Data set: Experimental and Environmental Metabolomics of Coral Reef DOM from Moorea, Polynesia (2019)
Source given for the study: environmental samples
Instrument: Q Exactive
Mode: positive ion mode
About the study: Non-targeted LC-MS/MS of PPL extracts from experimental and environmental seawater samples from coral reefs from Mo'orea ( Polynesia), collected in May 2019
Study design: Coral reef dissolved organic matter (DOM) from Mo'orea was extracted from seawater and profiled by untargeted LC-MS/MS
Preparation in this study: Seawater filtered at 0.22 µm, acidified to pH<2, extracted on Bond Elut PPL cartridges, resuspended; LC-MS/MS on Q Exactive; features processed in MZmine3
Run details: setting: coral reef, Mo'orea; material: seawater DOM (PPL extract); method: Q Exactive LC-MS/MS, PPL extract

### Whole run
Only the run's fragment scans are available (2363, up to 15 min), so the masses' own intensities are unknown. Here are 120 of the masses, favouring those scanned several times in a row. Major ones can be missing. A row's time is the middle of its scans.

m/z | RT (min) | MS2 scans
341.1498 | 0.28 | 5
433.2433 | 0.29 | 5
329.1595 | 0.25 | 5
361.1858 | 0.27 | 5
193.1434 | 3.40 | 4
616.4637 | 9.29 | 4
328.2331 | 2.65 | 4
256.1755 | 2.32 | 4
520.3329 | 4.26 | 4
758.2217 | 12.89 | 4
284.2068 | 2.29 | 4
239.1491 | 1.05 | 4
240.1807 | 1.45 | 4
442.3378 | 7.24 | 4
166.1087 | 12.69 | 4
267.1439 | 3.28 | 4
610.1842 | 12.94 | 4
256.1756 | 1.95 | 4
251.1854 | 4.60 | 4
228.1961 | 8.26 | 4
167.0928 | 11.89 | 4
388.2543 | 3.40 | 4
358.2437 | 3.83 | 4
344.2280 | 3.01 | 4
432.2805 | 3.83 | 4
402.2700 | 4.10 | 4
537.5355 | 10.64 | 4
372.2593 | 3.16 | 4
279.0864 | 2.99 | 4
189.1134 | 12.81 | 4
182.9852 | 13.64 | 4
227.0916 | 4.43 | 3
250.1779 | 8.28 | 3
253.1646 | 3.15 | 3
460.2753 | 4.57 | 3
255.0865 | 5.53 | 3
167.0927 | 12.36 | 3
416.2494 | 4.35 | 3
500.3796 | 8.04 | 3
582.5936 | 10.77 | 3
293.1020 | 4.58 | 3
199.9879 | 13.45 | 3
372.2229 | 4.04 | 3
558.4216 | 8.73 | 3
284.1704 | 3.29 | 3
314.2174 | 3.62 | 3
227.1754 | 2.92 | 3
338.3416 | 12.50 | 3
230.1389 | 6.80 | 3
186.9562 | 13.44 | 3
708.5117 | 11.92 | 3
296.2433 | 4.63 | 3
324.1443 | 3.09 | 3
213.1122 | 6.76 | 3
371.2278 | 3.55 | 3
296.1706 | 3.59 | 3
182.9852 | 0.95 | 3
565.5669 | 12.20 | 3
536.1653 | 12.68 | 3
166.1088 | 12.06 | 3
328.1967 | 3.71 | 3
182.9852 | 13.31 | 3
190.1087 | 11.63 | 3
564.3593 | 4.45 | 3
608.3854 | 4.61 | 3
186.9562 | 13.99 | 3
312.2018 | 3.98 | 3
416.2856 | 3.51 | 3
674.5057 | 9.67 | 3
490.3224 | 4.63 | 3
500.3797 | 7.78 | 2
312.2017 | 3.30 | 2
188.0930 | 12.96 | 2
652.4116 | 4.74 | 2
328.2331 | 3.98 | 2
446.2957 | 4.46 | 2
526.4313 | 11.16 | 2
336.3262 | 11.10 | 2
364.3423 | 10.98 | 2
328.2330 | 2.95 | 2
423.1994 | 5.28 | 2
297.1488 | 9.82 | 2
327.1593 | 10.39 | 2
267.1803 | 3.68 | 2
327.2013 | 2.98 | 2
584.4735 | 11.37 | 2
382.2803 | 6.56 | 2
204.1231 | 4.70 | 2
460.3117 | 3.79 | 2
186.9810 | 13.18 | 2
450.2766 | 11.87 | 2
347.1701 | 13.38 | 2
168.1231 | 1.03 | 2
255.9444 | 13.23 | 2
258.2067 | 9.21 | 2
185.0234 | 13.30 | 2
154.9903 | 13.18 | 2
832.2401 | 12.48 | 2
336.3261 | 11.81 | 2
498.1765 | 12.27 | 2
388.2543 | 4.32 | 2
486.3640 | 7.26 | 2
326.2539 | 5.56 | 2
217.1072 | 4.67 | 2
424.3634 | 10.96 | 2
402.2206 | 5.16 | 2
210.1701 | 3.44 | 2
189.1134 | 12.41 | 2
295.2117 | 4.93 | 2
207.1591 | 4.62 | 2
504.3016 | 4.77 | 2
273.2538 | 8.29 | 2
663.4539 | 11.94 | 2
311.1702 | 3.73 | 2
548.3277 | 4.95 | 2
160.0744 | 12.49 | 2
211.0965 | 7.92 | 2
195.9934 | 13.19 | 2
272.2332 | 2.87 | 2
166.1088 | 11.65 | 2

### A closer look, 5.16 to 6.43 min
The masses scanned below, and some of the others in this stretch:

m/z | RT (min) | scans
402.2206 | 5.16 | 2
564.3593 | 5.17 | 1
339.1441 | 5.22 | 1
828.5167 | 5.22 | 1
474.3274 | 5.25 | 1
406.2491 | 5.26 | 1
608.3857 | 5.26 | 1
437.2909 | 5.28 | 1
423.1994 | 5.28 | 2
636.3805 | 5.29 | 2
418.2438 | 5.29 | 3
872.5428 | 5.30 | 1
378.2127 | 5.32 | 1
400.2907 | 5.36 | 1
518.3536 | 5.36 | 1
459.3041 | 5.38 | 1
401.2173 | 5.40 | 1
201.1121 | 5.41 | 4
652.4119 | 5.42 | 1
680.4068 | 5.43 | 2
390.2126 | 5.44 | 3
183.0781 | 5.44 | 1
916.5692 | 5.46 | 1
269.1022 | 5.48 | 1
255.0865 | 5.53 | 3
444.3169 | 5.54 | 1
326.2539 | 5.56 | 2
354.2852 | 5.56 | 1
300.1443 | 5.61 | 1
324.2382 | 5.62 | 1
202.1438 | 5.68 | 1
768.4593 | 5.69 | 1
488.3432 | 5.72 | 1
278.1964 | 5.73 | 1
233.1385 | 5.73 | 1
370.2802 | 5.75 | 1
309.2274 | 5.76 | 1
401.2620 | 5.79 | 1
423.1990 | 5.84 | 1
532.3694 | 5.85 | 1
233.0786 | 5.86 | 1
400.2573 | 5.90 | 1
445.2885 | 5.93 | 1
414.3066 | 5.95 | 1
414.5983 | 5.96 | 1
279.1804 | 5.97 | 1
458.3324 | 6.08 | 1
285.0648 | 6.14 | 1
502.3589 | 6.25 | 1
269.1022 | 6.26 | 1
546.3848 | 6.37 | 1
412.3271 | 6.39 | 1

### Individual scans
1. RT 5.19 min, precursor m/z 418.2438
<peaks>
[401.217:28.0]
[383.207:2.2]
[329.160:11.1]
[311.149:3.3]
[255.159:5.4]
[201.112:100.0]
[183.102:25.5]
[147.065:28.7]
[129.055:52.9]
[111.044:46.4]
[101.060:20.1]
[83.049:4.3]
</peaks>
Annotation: Tentative: (AA-BD)2 cylic (C20H32O8, [M+NH4]+), O=C1CCCCC(=O)OCCCCOC(=O)CCCCC(=O)OCCCCO1, or a close isomer.
Peak assignments: 83.049 = C5H7O+ | 101.060 = C5H9O2+ | 111.044 = C6H7O2+ | 129.055 = C6H9O3+ | 147.065 = C6H11O4+ | 183.102 = C10H15O3+ | 201.112 = C10H17O4+ | 255.159 = C14H23O4+ (loss of C6H13NO4) | 401.217 = C20H33O8+ (loss of NH3)

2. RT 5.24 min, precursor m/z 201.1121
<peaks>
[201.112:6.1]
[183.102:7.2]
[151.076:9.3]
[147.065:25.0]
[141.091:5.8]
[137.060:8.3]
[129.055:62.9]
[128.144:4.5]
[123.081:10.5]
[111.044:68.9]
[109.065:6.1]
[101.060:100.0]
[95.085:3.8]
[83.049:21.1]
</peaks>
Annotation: Ion formula C10H17O4+; adduct and structure open. Possibly formed in the source. (p = 1.00).
Peak assignments: 83.049 = C5H7O+ (loss of C5H10O3) | 101.060 = C5H9O2+ (loss of C5H8O2) | 109.065 = C7H9O+ (loss of C3H8O3) | 111.044 = C6H7O2+ (loss of C4H10O2) | 123.081 = C8H11O+ (loss of C2H6O3) | 129.055 = C6H9O3+ (loss of C4H8O) | 137.060 = C8H9O2+ | 141.091 = C8H13O2+ (loss of C2H4O2) | 147.065 = C6H11O4+ (loss of C4H6) | 151.076 = C9H11O2+ | 183.102 = C10H15O3+ (loss of H2O) | 201.112 = precursor

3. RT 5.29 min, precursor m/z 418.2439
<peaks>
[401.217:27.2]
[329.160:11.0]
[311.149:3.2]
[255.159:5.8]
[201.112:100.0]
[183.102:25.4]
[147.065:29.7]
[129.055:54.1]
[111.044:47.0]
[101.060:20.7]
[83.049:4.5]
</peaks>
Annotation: Tentative: (AA-BD)2 cylic (C20H32O8, [M+NH4]+), O=C1CCCCC(=O)OCCCCOC(=O)CCCCC(=O)OCCCCO1, or a close isomer.
Peak assignments: 83.049 = C5H7O+ | 101.060 = C5H9O2+ | 111.044 = C6H7O2+ | 129.055 = C6H9O3+ | 147.065 = C6H11O4+ | 183.102 = C10H15O3+ | 201.112 = C10H17O4+ | 255.159 = C14H23O4+ (loss of C6H13NO4) | 401.217 = C20H33O8+ (loss of NH3)

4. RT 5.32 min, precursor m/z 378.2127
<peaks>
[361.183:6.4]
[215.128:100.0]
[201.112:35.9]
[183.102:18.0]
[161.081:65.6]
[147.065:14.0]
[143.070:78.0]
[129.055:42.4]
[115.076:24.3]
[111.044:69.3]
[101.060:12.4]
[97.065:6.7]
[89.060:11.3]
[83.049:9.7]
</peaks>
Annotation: C17H32NO8+; most likely C17H28O8 as [M+NH4]+. No structure assigned. (p = 1.00).
Candidates for C17H28O8 [M+NH4]+, with the chance of each: COC(=O)CCCCC(=O)OCCCCOC(=O)CCCCC(=O)O (in silico): 0.07 | O=C(O)CCCCCC(=O)OCCCCOC(=O)CCCCC(=O)O (in silico): 0.04 | not listed: 0.89
Peak assignments: 83.049 = C5H7O+ | 89.060 = C4H9O2+ | 97.065 = C6H9O+ | 101.060 = C5H9O2+ | 111.044 = C6H7O2+ | 115.076 = C6H11O2+ | 129.055 = C6H9O3+ | 143.070 = C7H11O3+ | 147.065 = C6H11O4+ | 161.081 = C7H13O4+ | 183.102 = C10H15O3+ (loss of C7H17NO5) | 201.112 = C10H17O4+ (loss of C7H15NO4) | 215.128 = C11H19O4+ (loss of C6H13NO4)

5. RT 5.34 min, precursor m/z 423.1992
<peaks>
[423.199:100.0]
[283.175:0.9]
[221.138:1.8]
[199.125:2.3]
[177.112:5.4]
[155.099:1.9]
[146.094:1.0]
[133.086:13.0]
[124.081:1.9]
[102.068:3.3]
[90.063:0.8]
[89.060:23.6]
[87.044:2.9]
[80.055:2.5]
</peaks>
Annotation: Ion formula C20H32NaO8+; adduct and structure open. This ion alone may not settle the call. (p = 0.98).
Peak assignments: 87.044 = C4H7O2+ | 89.060 = C4H9O2+ | 133.086 = C6H13O3+ | 177.112 = C8H17O4+ | 221.138 = C10H21O5+ | 423.199 = precursor

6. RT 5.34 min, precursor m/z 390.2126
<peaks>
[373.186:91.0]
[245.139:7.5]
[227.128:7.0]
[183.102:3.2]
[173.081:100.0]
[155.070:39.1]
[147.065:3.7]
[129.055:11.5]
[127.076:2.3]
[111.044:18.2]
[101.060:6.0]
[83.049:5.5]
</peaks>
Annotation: C18H32NO8+; most likely C18H28O8 as [M+NH4]+. No structure assigned. (p = 1.00). Class: Carboxylic acids and derivatives.
Candidates for C18H28O8 [M+NH4]+, with the chance of each: O=C1CCCCC(=O)OCCOC(=O)CCCCC(=O)OCCCCO1 (in silico): 0.11 | not listed: 0.89
Peak assignments: 83.049 = C5H7O+ | 101.060 = C5H9O2+ | 111.044 = C6H7O2+ | 129.055 = C6H9O3+ | 155.070 = C8H11O3+ | 173.081 = C8H13O4+ | 227.128 = C12H19O4+ (loss of C6H13NO4) | 245.139 = C12H21O5+ (loss of C6H11NO3) | 373.186 = C18H29O8+ (loss of NH3)

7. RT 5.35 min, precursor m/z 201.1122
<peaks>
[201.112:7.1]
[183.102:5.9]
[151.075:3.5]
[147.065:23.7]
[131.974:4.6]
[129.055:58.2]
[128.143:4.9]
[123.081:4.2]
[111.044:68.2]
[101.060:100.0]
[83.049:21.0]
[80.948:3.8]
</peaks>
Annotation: Ion formula C10H17O4+; adduct and structure open. Possibly formed in the source. (p = 1.00).
Peak assignments: 83.049 = C5H7O+ (loss of C5H10O3) | 101.060 = C5H9O2+ (loss of C5H8O2) | 111.044 = C6H7O2+ (loss of C4H10O2) | 123.081 = C8H11O+ (loss of C2H6O3) | 129.055 = C6H9O3+ (loss of C4H8O) | 147.065 = C6H11O4+ (loss of C4H6) | 183.102 = C10H15O3+ (loss of H2O) | 201.112 = precursor

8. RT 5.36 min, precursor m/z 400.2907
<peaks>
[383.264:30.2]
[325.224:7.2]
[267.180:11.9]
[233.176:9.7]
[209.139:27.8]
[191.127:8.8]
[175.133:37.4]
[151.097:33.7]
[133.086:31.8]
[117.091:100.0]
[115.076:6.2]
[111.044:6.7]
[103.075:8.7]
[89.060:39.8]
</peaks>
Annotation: C18H42NO8+; most likely C18H38O8 as [M+NH4]+. No structure assigned. (p = 0.93).
Candidates for C18H38O8 [M+NH4]+, with the chance of each: CC(CO)OCC(C)OCC(C)OCC(C)OCCOCCOCCO (in silico): 0.06 | OCCCOCCCOCCCOCCCOCCOCCOCCO (in silico): 0.04 | not listed: 0.90
Peak assignments: 89.060 = C4H9O2+ | 103.075 = C5H11O2+ | 111.044 = C6H7O2+ | 115.076 = C6H11O2+ | 117.091 = C6H13O2+ | 133.086 = C6H13O3+ | 151.097 = C6H15O4+ | 175.133 = C9H19O3+ | 191.127 = C9H19O4+ | 209.139 = C9H21O5+ (loss of C9H21NO3) | 267.180 = C12H27O6+ (loss of C6H15NO2) | 383.264 = C18H39O8+ (loss of NH3)

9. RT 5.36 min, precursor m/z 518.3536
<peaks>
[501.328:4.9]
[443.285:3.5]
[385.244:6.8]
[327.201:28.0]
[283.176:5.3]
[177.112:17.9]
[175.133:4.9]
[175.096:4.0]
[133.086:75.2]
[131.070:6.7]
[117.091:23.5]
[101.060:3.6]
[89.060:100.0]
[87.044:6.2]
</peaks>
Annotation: C23H52NO11+; most likely C23H48O11 as [M+NH4]+. No structure assigned. (p = 0.96). Class: Organooxygen compounds.
Candidates for C23H48O11 [M+NH4]+, with the chance of each: CC(CO)OCC(C)OCC(C)OCCOCCOCCOCCOCCOCCOCCO (in silico): 0.16 | not listed: 0.84
Peak assignments: 87.044 = C4H7O2+ | 89.060 = C4H9O2+ | 117.091 = C6H13O2+ | 131.070 = C6H11O3+ | 133.086 = C6H13O3+ | 175.133 = C9H19O3+ | 177.112 = C8H17O4+ | 283.176 = C12H27O7+ | 327.201 = C14H31O8+ (loss of C9H21NO3) | 385.244 = C17H37O9+ (loss of C6H15NO2) | 501.328 = C23H49O11+ (loss of NH3)

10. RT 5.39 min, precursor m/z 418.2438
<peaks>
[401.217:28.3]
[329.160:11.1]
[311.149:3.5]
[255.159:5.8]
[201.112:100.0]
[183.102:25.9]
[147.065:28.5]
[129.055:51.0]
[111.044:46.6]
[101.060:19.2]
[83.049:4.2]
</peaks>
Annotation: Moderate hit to (AA-BD)2 cylic, O=C1CCCCC(=O)OCCCCOC(=O)CCCCC(=O)OCCCCO1; C20H32O8 as [M+NH4]+. The formula is firmer than the structure.
Peak assignments: 83.049 = C5H7O+ | 101.060 = C5H9O2+ | 111.044 = C6H7O2+ | 129.055 = C6H9O3+ | 147.065 = C6H11O4+ | 183.102 = C10H15O3+ | 201.112 = C10H17O4+ | 255.159 = C14H23O4+ (loss of C6H13NO4) | 401.217 = C20H33O8+ (loss of NH3)

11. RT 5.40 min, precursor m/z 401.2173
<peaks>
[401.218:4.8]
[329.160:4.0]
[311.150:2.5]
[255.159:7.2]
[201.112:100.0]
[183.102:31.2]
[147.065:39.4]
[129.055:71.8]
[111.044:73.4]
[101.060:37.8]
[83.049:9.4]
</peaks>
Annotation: Ion formula C20H33O8+; adduct and structure open. (p = 1.00). Class: Carboxylic acids and derivatives.
Peak assignments: 83.049 = C5H7O+ | 101.060 = C5H9O2+ | 111.044 = C6H7O2+ | 129.055 = C6H9O3+ | 147.065 = C6H11O4+ | 183.102 = C10H15O3+ | 201.112 = C10H17O4+ | 255.159 = C14H23O4+ (loss of C6H10O4) | 329.160 = C16H25O7+ (loss of C4H8O) | 401.218 = precursor

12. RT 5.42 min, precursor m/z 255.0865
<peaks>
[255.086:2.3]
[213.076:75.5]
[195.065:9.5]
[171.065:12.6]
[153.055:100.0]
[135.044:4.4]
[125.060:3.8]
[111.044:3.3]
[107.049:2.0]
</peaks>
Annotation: C12H15O6+; most likely C12H14O6 as [M+H]+. No structure assigned. (p = 0.94).
Peak assignments: 135.044 = C8H7O2+ (loss of C4H8O4) | 153.055 = C8H9O3+ (loss of C4H6O3) | 171.065 = C8H11O4+ (loss of C4H4O2) | 195.065 = C10H11O4+ (loss of C2H4O2) | 213.076 = C10H13O5+ (loss of C2H2O) | 255.086 = precursor

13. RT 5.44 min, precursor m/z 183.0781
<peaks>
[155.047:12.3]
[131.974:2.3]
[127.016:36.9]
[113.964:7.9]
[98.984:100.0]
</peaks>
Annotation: [M+H]+ of C6H15O4P: Triethyl phosphate, CCOP(=O)(OCC)OCC. (p = 0.98). Class: Organic phosphoric acids and derivatives.
Candidates for C6H15O4P [M+H]+, with the chance of each: Triethyl phosphate, CCOP(=O)(OCC)OCC: 0.98 | not listed: 0.02
Peak assignments: 98.984 = H4O4P+ (loss of C6H12) | 127.016 = C2H8O4P+ (loss of C4H8) | 155.047 = C4H12O4P+ (loss of C2H4)

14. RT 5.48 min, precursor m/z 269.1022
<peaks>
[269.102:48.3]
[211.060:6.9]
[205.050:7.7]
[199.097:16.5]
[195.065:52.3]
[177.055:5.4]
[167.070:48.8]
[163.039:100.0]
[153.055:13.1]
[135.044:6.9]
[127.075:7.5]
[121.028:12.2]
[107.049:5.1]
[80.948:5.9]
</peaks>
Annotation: Ion formula C13H17O6+; adduct and structure open. (p = 0.96).
Peak assignments: 107.049 = C7H7O+ (loss of C6H10O5) | 121.028 = C7H5O2+ (loss of C6H12O4) | 127.075 = C7H11O2+ (loss of C6H6O4) | 135.044 = C8H7O2+ (loss of C5H10O4) | 153.055 = C8H9O3+ (loss of C5H8O3) | 163.039 = C9H7O3+ (loss of C4H10O3) | 167.070 = C9H11O3+ (loss of C4H6O3) | 177.055 = C10H9O3+ (loss of C3H8O3) | 195.065 = C10H11O4+ (loss of C3H6O2) | 199.097 = C10H15O4+ (loss of C3H2O2) | 205.050 = C11H9O4+ | 211.060 = C10H11O5+ (loss of C3H6O) | 269.102 = precursor

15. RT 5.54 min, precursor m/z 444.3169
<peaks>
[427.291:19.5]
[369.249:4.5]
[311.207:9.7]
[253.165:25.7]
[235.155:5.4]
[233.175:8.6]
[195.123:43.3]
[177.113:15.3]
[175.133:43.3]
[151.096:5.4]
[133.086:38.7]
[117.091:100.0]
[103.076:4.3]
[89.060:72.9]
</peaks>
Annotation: C20H46NO9+; most likely C20H42O9 as [M+NH4]+. No structure assigned. (p = 0.99). Class: Organooxygen compounds.
Candidates for C20H42O9 [M+NH4]+, with the chance of each: CC(CO)OCC(C)OCC(C)OCC(C)OCCOCCOCCOCCO (in silico): 0.15 | CC(O)COC(C)COC(C)COC(C)COCCOCCOCCOCCO (in silico): 0.04 | not listed: 0.81
Peak assignments: 89.060 = C4H9O2+ | 103.076 = C5H11O2+ | 117.091 = C6H13O2+ | 133.086 = C6H13O3+ | 151.096 = C6H15O4+ | 175.133 = C9H19O3+ | 177.113 = C8H17O4+ | 195.123 = C8H19O5+ | 233.175 = C12H25O4+ | 235.155 = C11H23O5+ | 253.165 = C11H25O6+ (loss of C9H21NO3) | 311.207 = C14H31O7+ (loss of C6H15NO2) | 369.249 = C17H37O8+ (loss of C3H9NO) | 427.291 = C20H43O9+ (loss of NH3)

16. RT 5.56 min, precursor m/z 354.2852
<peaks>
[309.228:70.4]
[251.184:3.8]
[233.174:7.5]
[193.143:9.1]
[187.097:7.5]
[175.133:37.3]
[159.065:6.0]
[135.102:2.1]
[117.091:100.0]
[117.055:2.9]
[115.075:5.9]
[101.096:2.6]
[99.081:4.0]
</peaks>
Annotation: C17H40NO6+; most likely C17H36O6 as [M+NH4]+. No structure assigned. (p = 0.98). Class: Organooxygen compounds.
Candidates for C17H36O6 [M+NH4]+, with the chance of each: CCOCC(C)OCC(C)OCC(C)OCC(C)OCC(C)O: 0.43 | CCOC(C)COC(C)COC(C)COC(C)COC(C)CO: 0.11 | CCOCCCOCCCOCCCOCCCOCCCO (in silico): 0.03 | not listed: 0.43
Peak assignments: 99.081 = C6H11O+ | 115.075 = C6H11O2+ | 117.091 = C6H13O2+ | 159.065 = C7H11O4+ | 175.133 = C9H19O3+ | 187.097 = C9H15O4+ | 193.143 = C9H21O4+ (loss of C8H19NO2) | 309.228 = C15H33O6+ (loss of C2H7N)

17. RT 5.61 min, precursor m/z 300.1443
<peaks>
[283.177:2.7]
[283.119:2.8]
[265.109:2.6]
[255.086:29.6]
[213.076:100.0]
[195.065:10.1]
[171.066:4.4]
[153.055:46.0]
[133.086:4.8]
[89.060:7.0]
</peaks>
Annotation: Ion formula C14H22NO6+; adduct and structure open. (p = 1.00).
Peak assignments: 89.060 = C4H9O2+ | 133.086 = C6H13O3+ (loss of C8H9NO3) | 153.055 = C8H9O3+ (loss of C6H13NO3) | 171.066 = C8H11O4+ (loss of C6H11NO2) | 195.065 = C10H11O4+ (loss of C4H11NO2) | 213.076 = C10H13O5+ (loss of C4H9NO) | 255.086 = C12H15O6+ (loss of C2H7N)

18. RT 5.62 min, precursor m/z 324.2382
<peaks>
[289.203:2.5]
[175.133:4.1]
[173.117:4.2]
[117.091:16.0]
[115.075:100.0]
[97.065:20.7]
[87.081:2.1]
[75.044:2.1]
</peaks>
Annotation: C15H34NO6+; most likely C15H30O6 as [M+NH4]+. No structure assigned. (p = 0.99).
Peak assignments: 97.065 = C6H9O+ | 115.075 = C6H11O2+ | 117.091 = C6H13O2+ | 173.117 = C9H17O3+ | 175.133 = C9H19O3+ (loss of C6H15NO3)

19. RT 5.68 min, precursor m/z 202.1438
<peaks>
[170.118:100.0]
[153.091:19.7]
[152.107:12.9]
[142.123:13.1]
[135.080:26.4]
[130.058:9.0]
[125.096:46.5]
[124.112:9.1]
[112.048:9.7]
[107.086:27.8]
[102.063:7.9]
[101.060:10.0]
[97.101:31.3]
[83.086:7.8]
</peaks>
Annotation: C10H20NO3+; most likely C10H19NO3 as [M+H]+. No structure assigned. (p = 0.97). Class: Fatty Acyls.
Candidates for C10H19NO3 [M+H]+, with the chance of each: methyl 9-amino-9-oxononanoate, COC(=O)CCCCCCCC(N)=O: 0.42 | 10-amino-10-oxodecanoic acid, NC(=O)CCCCCCCCC(=O)O: 0.03 | 8-amino-3,6-dimethyl-8-oxooctanoic acid, CC(CCC(C)CC(=O)O)CC(N)=O: 0.03 | not listed: 0.52
Peak assignments: 83.086 = C6H11+ (loss of C4H9NO3) | 97.101 = C7H13+ (loss of C3H7NO3) | 101.060 = C5H9O2+ (loss of C5H11NO) | 107.086 = C8H11+ | 124.112 = C8H14N+ (loss of C2H6O3) | 125.096 = C8H13O+ (loss of C2H7NO2) | 135.080 = C9H11O+ | 142.123 = C8H16NO+ (loss of C2H4O2) | 152.107 = C9H14NO+ | 153.091 = C9H13O2+ | 170.118 = C9H16NO2+ (loss of CH4O)

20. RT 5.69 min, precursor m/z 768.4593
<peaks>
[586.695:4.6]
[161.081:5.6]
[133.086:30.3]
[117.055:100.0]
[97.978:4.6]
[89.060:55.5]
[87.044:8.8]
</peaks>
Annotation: [M+NH4]+ of C33H66O18; best candidate, uncertain: COC(=O)COCCOCCOCCOCCOCCOCCOCCOCCOCCOCCOCCOCCOCCOCCOCCO. (p = 0.52).
Candidates for C33H66O18 [M+NH4]+, with the chance of each: COC(=O)COCCOCCOCCOCCOCCOCCOCCOCCOCCOCCOCCOCCOCCOCCOCCO: 0.52 | O=C(O)CCOCCOCCOCCOCCOCCOCCOCCOCCOCCOCCOCCOCCOCCOCCOCCO: 0.09 | not listed: 0.39
Peak assignments: 87.044 = C4H7O2+ | 89.060 = C4H9O2+ | 117.055 = C5H9O3+ | 133.086 = C6H13O3+ | 161.081 = C7H13O4+

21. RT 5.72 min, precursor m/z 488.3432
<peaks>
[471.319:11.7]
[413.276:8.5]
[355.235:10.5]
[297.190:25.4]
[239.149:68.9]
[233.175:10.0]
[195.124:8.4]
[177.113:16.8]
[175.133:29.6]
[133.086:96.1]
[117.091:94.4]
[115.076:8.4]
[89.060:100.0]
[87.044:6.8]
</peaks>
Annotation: C22H50NO10+; most likely C22H46O10 as [M+NH4]+. No structure assigned. (p = 0.98). Class: Organooxygen compounds.
Candidates for C22H46O10 [M+NH4]+, with the chance of each: CC(CO)OCC(C)OCC(C)OCC(C)OCCOCCOCCOCCOCCO (in silico): 0.16 | CC(O)COC(C)COC(C)COC(C)COCCOCCOCCOCCOCCO (in silico): 0.03 | not listed: 0.81
Peak assignments: 87.044 = C4H7O2+ | 89.060 = C4H9O2+ | 115.076 = C6H11O2+ | 117.091 = C6H13O2+ | 133.086 = C6H13O3+ | 175.133 = C9H19O3+ | 177.113 = C8H17O4+ | 195.124 = C8H19O5+ | 233.175 = C12H25O4+ | 239.149 = C10H23O6+ | 297.190 = C13H29O7+ (loss of C9H21NO3) | 355.235 = C19H33NO5+•

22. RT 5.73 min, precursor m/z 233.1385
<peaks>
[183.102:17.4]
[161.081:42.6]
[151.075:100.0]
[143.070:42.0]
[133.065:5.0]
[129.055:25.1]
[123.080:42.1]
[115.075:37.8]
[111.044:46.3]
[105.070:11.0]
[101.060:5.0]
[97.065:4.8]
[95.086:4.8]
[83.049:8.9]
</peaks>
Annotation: C11H21O5+; most likely C11H20O5 as [M+H]+. No structure assigned. (p = 0.99). Class: Hydroxy acids and derivatives.
Candidates for C11H20O5 [M+H]+, with the chance of each: 6-O-(4-hydroxybutyl) 1-O-methyl hexanedioate, COC(=O)CCCCC(=O)OCCCCO: 0.15 | 7-(4-hydroxybutoxy)-7-oxoheptanoic acid, O=C(O)CCCCCC(=O)OCCCCO: 0.09 | 7-(3-hydroxybutoxy)-7-oxoheptanoic acid, CC(O)CCOC(=O)CCCCCC(=O)O: 0.04 | not listed: 0.72
Peak assignments: 83.049 = C5H7O+ (loss of C6H14O4) | 95.086 = C7H11+ (loss of C4H10O5) | 97.065 = C6H9O+ (loss of C5H12O4) | 101.060 = C5H9O2+ (loss of C6H12O3) | 105.070 = C8H9+ | 111.044 = C6H7O2+ | 115.075 = C6H11O2+ (loss of C5H10O3) | 123.080 = C8H11O+ | 129.055 = C6H9O3+ (loss of C5H12O2) | 133.065 = C9H9O+ | 143.070 = C7H11O3+ (loss of C4H10O2) | 151.075 = C9H11O2+ | 161.081 = C7H13O4+ (loss of C4H8O) | 183.102 = C10H15O3+

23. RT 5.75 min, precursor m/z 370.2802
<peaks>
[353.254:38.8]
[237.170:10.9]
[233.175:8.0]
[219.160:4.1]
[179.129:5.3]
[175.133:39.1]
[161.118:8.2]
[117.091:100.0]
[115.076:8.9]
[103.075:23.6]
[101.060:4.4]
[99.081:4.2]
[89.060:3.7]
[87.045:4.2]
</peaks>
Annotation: C17H40NO7+; most likely C17H36O7 as [M+NH4]+. No structure assigned. (p = 0.98).
Peak assignments: 87.045 = C4H7O2+ | 99.081 = C6H11O+ | 101.060 = C5H9O2+ | 103.075 = C5H11O2+ | 115.076 = C6H11O2+ | 117.091 = C6H13O2+ | 161.118 = C8H17O3+ | 175.133 = C9H19O3+ | 179.129 = C8H19O4+ (loss of C9H21NO3) | 237.170 = C11H25O5+ (loss of C6H15NO2) | 353.254 = C17H37O7+ (loss of NH3)

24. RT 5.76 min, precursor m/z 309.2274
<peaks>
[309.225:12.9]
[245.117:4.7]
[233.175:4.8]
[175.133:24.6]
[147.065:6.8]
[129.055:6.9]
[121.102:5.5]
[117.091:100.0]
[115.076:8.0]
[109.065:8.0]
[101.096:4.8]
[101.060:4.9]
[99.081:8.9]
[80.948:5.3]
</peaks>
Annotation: C15H33O6+; most likely C15H32O6 as [M+H]+. No structure assigned. (p = 0.94).
Candidates for C15H32O6 [M+H]+, with the chance of each: PPG (5), CC(O)COC(C)COC(C)COC(C)COC(C)CO: 0.19 | OCCCOCCCOCCCOCCCOCCCO: 0.10 | CC(O)COCC(C)OC(C)COCC(C)OC(C)CO: 0.08 | CC(O)COC(C)COCC(C)OCC(C)OCC(C)O: 0.05 | CC(O)COCC(C)OCC(C)OCC(C)OCC(C)O (in silico): 0.03 | not listed: 0.55
Peak assignments: 99.081 = C6H11O+ | 101.060 = C5H9O2+ | 101.096 = C6H13O+ | 109.065 = C7H9O+ | 115.076 = C6H11O2+ | 117.091 = C6H13O2+ (loss of C9H20O4) | 121.102 = C9H13+ | 129.055 = C6H9O3+ | 147.065 = C6H11O4+ | 175.133 = C9H19O3+ (loss of C6H14O3) | 233.175 = C12H25O4+ (loss of C3H8O2) | 309.225 = precursor

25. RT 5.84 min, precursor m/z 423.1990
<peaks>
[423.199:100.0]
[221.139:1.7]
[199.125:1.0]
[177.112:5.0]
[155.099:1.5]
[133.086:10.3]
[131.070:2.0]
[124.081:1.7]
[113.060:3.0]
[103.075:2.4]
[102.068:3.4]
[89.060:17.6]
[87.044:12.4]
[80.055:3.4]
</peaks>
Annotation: Likely (AA-BD)2 cylic, O=C1CCCCC(=O)OCCCCOC(=O)CCCCC(=O)OCCCCO1 (C20H32O8, [M+Na]+). (p = 0.72). Class: Carboxylic acids and derivatives. This ion alone may not settle the call.
Peak assignments: 87.044 = C4H7O2+ | 89.060 = C4H9O2+ | 103.075 = C5H11O2+ | 113.060 = C6H9O2+ | 131.070 = C6H11O3+ | 133.086 = C6H13O3+ | 177.112 = C8H17O4+ | 221.139 = C10H21O5+ | 423.199 = precursor

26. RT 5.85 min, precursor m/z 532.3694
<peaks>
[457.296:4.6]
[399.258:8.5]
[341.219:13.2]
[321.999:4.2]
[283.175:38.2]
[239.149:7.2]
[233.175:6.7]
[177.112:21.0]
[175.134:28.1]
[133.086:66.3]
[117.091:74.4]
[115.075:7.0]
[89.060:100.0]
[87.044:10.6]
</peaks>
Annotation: C24H54NO11+; most likely C24H50O11 as [M+NH4]+. No structure assigned. (p = 0.91). Class: Organooxygen compounds.
Candidates for C24H50O11 [M+NH4]+, with the chance of each: CC(CO)OCC(C)OCC(C)OCC(C)OCCOCCOCCOCCOCCOCCO (in silico): 0.08 | CCCCOCCOCCOCCOCCOCCOCCOCCOCCOCCOCCO: 0.08 | CCC(C)OCCOCCOCCOCCOCCOCCOCCOCCOCCOCCO: 0.04 | not listed: 0.80
Peak assignments: 87.044 = C4H7O2+ | 89.060 = C4H9O2+ | 115.075 = C6H11O2+ | 117.091 = C6H13O2+ | 133.086 = C6H13O3+ | 175.134 = C9H19O3+ | 177.112 = C8H17O4+ | 233.175 = C12H25O4+ | 239.149 = C10H23O6+ | 283.175 = C12H27O7+ | 399.258 = C18H39O9+ (loss of C6H15NO2)

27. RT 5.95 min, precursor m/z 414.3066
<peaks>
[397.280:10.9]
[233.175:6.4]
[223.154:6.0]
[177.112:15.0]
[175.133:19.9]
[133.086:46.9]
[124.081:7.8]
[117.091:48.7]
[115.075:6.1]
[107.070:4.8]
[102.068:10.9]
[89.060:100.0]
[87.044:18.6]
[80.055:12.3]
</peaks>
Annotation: C19H44NO8+; most likely C19H40O8 as [M+NH4]+. No structure assigned. (p = 0.94).
Candidates for C19H40O8 [M+NH4]+, with the chance of each: CC(CO)OCC(C)OCC(C)OCC(C)OCC(C)OCCOCCO (in silico): 0.12 | COCC(O)COC(C)COC(C)COC(C)COC(C)COC(C)CO: 0.05 | OCCCOCCCOCCCOCCCOCCCOCCOCCO (in silico): 0.03 | not listed: 0.80
Peak assignments: 87.044 = C4H7O2+ | 89.060 = C4H9O2+ | 107.070 = C4H11O3+ | 115.075 = C6H11O2+ | 117.091 = C6H13O2+ | 133.086 = C6H13O3+ | 175.133 = C9H19O3+ | 177.112 = C8H17O4+ | 223.154 = C10H23O5+ (loss of C9H21NO3) | 397.280 = C19H41O8+ (loss of NH3)

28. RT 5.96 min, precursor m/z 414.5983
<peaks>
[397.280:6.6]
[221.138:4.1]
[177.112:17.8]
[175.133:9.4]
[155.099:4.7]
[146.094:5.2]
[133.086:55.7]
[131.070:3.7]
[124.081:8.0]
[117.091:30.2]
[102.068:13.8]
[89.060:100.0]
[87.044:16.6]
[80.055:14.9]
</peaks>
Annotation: Low-mass fragments fit 133.086 C6H13O3+, 117.091 C6H13O2+, 89.060 C4H9O2+, 87.044 C4H7O2+. Often a marker: 133.086 (polyethylene glycol unit), 89.060 (polyethylene glycol unit); isomers are possible.

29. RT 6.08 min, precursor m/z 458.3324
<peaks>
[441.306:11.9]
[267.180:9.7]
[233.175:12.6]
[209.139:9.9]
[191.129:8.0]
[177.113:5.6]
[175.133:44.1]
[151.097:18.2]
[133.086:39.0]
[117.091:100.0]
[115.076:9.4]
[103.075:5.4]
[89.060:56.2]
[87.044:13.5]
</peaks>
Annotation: C21H48NO9+; most likely C21H44O9 as [M+NH4]+. No structure assigned. (p = 0.96). Class: Organooxygen compounds.
Peak assignments: 87.044 = C4H7O2+ | 89.060 = C4H9O2+ | 103.075 = C5H11O2+ | 115.076 = C6H11O2+ | 117.091 = C6H13O2+ | 133.086 = C6H13O3+ | 151.097 = C6H15O4+ | 175.133 = C9H19O3+ | 177.113 = C8H17O4+ | 191.129 = C9H19O4+ | 209.139 = C9H21O5+ | 233.175 = C12H25O4+ | 267.180 = C12H27O6+ (loss of C9H21NO3) | 441.306 = C21H45O9+ (loss of NH3)

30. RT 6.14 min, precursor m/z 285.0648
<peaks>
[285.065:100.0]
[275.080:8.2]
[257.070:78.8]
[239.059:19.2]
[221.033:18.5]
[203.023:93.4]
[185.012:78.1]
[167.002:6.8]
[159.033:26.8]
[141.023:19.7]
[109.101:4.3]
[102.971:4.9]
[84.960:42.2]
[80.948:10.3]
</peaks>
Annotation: Reads as metal adduct ion. (p = 0.62)

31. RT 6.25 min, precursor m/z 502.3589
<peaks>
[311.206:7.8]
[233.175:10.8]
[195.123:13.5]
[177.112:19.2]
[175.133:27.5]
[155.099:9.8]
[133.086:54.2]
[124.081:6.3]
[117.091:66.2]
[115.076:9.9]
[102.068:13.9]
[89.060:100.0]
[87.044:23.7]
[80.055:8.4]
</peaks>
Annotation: C23H52NO10+; most likely C23H48O10 as [M+NH4]+. No structure assigned. (p = 0.96).
Candidates for C23H48O10 [M+NH4]+, with the chance of each: CC(CO)OCC(C)OCC(C)OCC(C)OCC(C)OCCOCCOCCOCCO (in silico): 0.13 | not listed: 0.87
Peak assignments: 87.044 = C4H7O2+ | 89.060 = C4H9O2+ | 115.076 = C6H11O2+ | 117.091 = C6H13O2+ | 133.086 = C6H13O3+ | 175.133 = C9H19O3+ | 177.112 = C8H17O4+ | 195.123 = C8H19O5+ | 233.175 = C12H25O4+ | 311.206 = C14H31O7+ (loss of C9H21NO3)

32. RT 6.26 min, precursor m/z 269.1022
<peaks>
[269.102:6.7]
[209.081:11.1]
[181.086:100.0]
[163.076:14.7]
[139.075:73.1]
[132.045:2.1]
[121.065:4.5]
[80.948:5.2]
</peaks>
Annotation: C13H17O6+; most likely C13H16O6 as [M+H]+. No structure assigned. (p = 0.78).
Peak assignments: 121.065 = C8H9O+ (loss of C5H8O5) | 139.075 = C8H11O2+ (loss of C5H6O4) | 163.076 = C10H11O2+ (loss of C3H6O4) | 181.086 = C10H13O3+ (loss of C3H4O3) | 209.081 = C11H13O4+ (loss of C2H4O2) | 269.102 = precursor

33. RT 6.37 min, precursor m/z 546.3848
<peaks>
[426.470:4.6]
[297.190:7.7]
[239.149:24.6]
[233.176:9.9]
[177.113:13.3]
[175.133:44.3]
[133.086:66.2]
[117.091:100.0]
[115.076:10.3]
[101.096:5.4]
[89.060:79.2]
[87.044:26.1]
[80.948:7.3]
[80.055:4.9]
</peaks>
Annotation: C25H56NO11+; most likely C25H52O11 as [M+NH4]+. No structure assigned. (p = 0.98). Class: Organooxygen compounds.
Peak assignments: 87.044 = C4H7O2+ | 89.060 = C4H9O2+ | 101.096 = C6H13O+ | 115.076 = C6H11O2+ | 117.091 = C6H13O2+ | 133.086 = C6H13O3+ | 175.133 = C9H19O3+ | 177.113 = C8H17O4+ | 233.176 = C12H25O4+ | 239.149 = C10H23O6+

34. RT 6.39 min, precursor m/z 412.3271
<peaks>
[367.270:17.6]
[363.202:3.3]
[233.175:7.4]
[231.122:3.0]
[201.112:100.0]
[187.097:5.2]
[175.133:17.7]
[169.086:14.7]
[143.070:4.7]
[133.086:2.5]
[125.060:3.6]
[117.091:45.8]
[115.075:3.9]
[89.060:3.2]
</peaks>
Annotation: C20H46NO7+; most likely C20H42O7 as [M+NH4]+. No structure assigned. A better scan would help confirm this. (p = 0.82).
Peak assignments: 117.091 = C6H13O2+ | 143.070 = C7H11O3+ | 169.086 = C9H13O3+ | 175.133 = C9H19O3+ | 187.097 = C9H15O4+ | 201.112 = C10H17O4+ | 367.270 = C18H39O7+ (loss of C2H7N)

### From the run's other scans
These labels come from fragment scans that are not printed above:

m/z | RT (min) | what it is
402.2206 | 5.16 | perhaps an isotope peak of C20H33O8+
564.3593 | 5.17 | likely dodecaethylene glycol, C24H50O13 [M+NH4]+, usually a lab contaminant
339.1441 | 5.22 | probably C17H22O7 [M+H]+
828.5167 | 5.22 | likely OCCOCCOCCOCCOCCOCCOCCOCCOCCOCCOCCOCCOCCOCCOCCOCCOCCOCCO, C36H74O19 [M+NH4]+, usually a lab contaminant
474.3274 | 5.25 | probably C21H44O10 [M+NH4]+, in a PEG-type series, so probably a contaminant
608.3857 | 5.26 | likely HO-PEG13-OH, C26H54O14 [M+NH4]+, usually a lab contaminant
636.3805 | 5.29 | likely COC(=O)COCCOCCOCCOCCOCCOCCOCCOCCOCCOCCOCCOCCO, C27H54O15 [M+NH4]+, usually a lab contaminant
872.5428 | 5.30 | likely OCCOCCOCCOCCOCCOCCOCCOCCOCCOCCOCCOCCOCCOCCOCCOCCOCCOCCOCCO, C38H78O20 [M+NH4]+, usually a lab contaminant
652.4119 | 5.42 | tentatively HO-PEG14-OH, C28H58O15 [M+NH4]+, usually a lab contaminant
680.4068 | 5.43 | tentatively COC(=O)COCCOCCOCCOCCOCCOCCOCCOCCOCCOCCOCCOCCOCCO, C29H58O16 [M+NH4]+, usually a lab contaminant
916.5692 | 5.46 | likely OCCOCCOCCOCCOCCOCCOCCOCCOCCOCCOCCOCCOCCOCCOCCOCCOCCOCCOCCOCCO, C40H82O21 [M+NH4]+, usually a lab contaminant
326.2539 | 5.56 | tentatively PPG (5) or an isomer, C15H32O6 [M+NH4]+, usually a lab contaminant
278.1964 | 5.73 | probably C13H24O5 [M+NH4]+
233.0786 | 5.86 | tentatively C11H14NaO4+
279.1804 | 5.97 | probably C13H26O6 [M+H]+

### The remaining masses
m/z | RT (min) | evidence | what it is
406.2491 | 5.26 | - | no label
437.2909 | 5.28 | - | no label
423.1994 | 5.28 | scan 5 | probably C20H32NaO8+
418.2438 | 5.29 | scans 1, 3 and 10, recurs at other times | tentatively (AA-BD)2 cylic or an isomer, C20H32O8 [M+NH4]+, usually a lab contaminant (perhaps background, or a peak's tail)
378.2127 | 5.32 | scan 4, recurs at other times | probably C17H28O8 [M+NH4]+ (perhaps background, or a peak's tail)
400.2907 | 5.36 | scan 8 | probably C18H38O8 [M+NH4]+, in a PEG-type series, so probably a contaminant
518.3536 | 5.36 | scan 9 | probably C23H48O11 [M+NH4]+, in a PEG-type series, so probably a contaminant
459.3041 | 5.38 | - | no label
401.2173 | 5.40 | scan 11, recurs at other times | C20H33O8+ (perhaps background, or a peak's tail)
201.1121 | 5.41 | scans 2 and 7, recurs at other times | C10H17O4+ (perhaps background, or a peak's tail)
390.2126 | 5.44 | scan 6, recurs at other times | probably C18H28O8 [M+NH4]+ (perhaps background, or a peak's tail)
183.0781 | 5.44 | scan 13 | Triethyl phosphate, C6H15O4P [M+H]+, usually a lab contaminant
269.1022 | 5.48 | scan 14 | C13H17O6+
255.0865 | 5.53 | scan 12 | probably C12H14O6 [M+H]+
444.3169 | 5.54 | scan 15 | probably C20H42O9 [M+NH4]+, in a PEG-type series, so probably a contaminant
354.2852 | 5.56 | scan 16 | probably C17H36O6 [M+NH4]+
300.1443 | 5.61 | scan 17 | C14H22NO6+
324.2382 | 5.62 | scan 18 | probably C15H30O6 [M+NH4]+
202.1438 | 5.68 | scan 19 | probably C10H19NO3 [M+H]+
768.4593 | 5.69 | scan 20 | tentatively COC(=O)COCCOCCOCCOCCOCCOCCOCCOCCOCCOCCOCCOCCOCCOCCOCCO, C33H66O18 [M+NH4]+, usually a lab contaminant
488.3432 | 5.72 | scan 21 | probably C22H46O10 [M+NH4]+, in a PEG-type series, so probably a contaminant
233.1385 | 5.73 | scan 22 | probably C11H20O5 [M+H]+
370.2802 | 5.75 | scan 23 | probably C17H36O7 [M+NH4]+, in a PEG-type series, so probably a contaminant
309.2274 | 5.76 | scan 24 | probably C15H32O6 [M+H]+
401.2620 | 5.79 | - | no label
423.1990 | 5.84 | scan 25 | likely (AA-BD)2 cylic, C20H32O8 [M+Na]+, usually a lab contaminant
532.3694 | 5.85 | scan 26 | probably C24H50O11 [M+NH4]+, in a PEG-type series, so probably a contaminant
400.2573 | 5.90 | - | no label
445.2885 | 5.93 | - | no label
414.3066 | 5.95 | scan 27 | probably C19H40O8 [M+NH4]+, in a PEG-type series, so probably a contaminant
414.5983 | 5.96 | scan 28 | no label
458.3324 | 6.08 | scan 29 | probably C21H44O9 [M+NH4]+, in a PEG-type series, so probably a contaminant
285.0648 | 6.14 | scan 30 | probably a metal adduct ion
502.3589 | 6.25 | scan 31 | probably C23H48O10 [M+NH4]+, in a PEG-type series, so probably a contaminant
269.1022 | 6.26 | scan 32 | probably C13H16O6 [M+H]+
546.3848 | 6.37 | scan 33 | probably C25H52O11 [M+NH4]+, in a PEG-type series, so probably a contaminant
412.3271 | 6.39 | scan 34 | probably C20H42O7 [M+NH4]+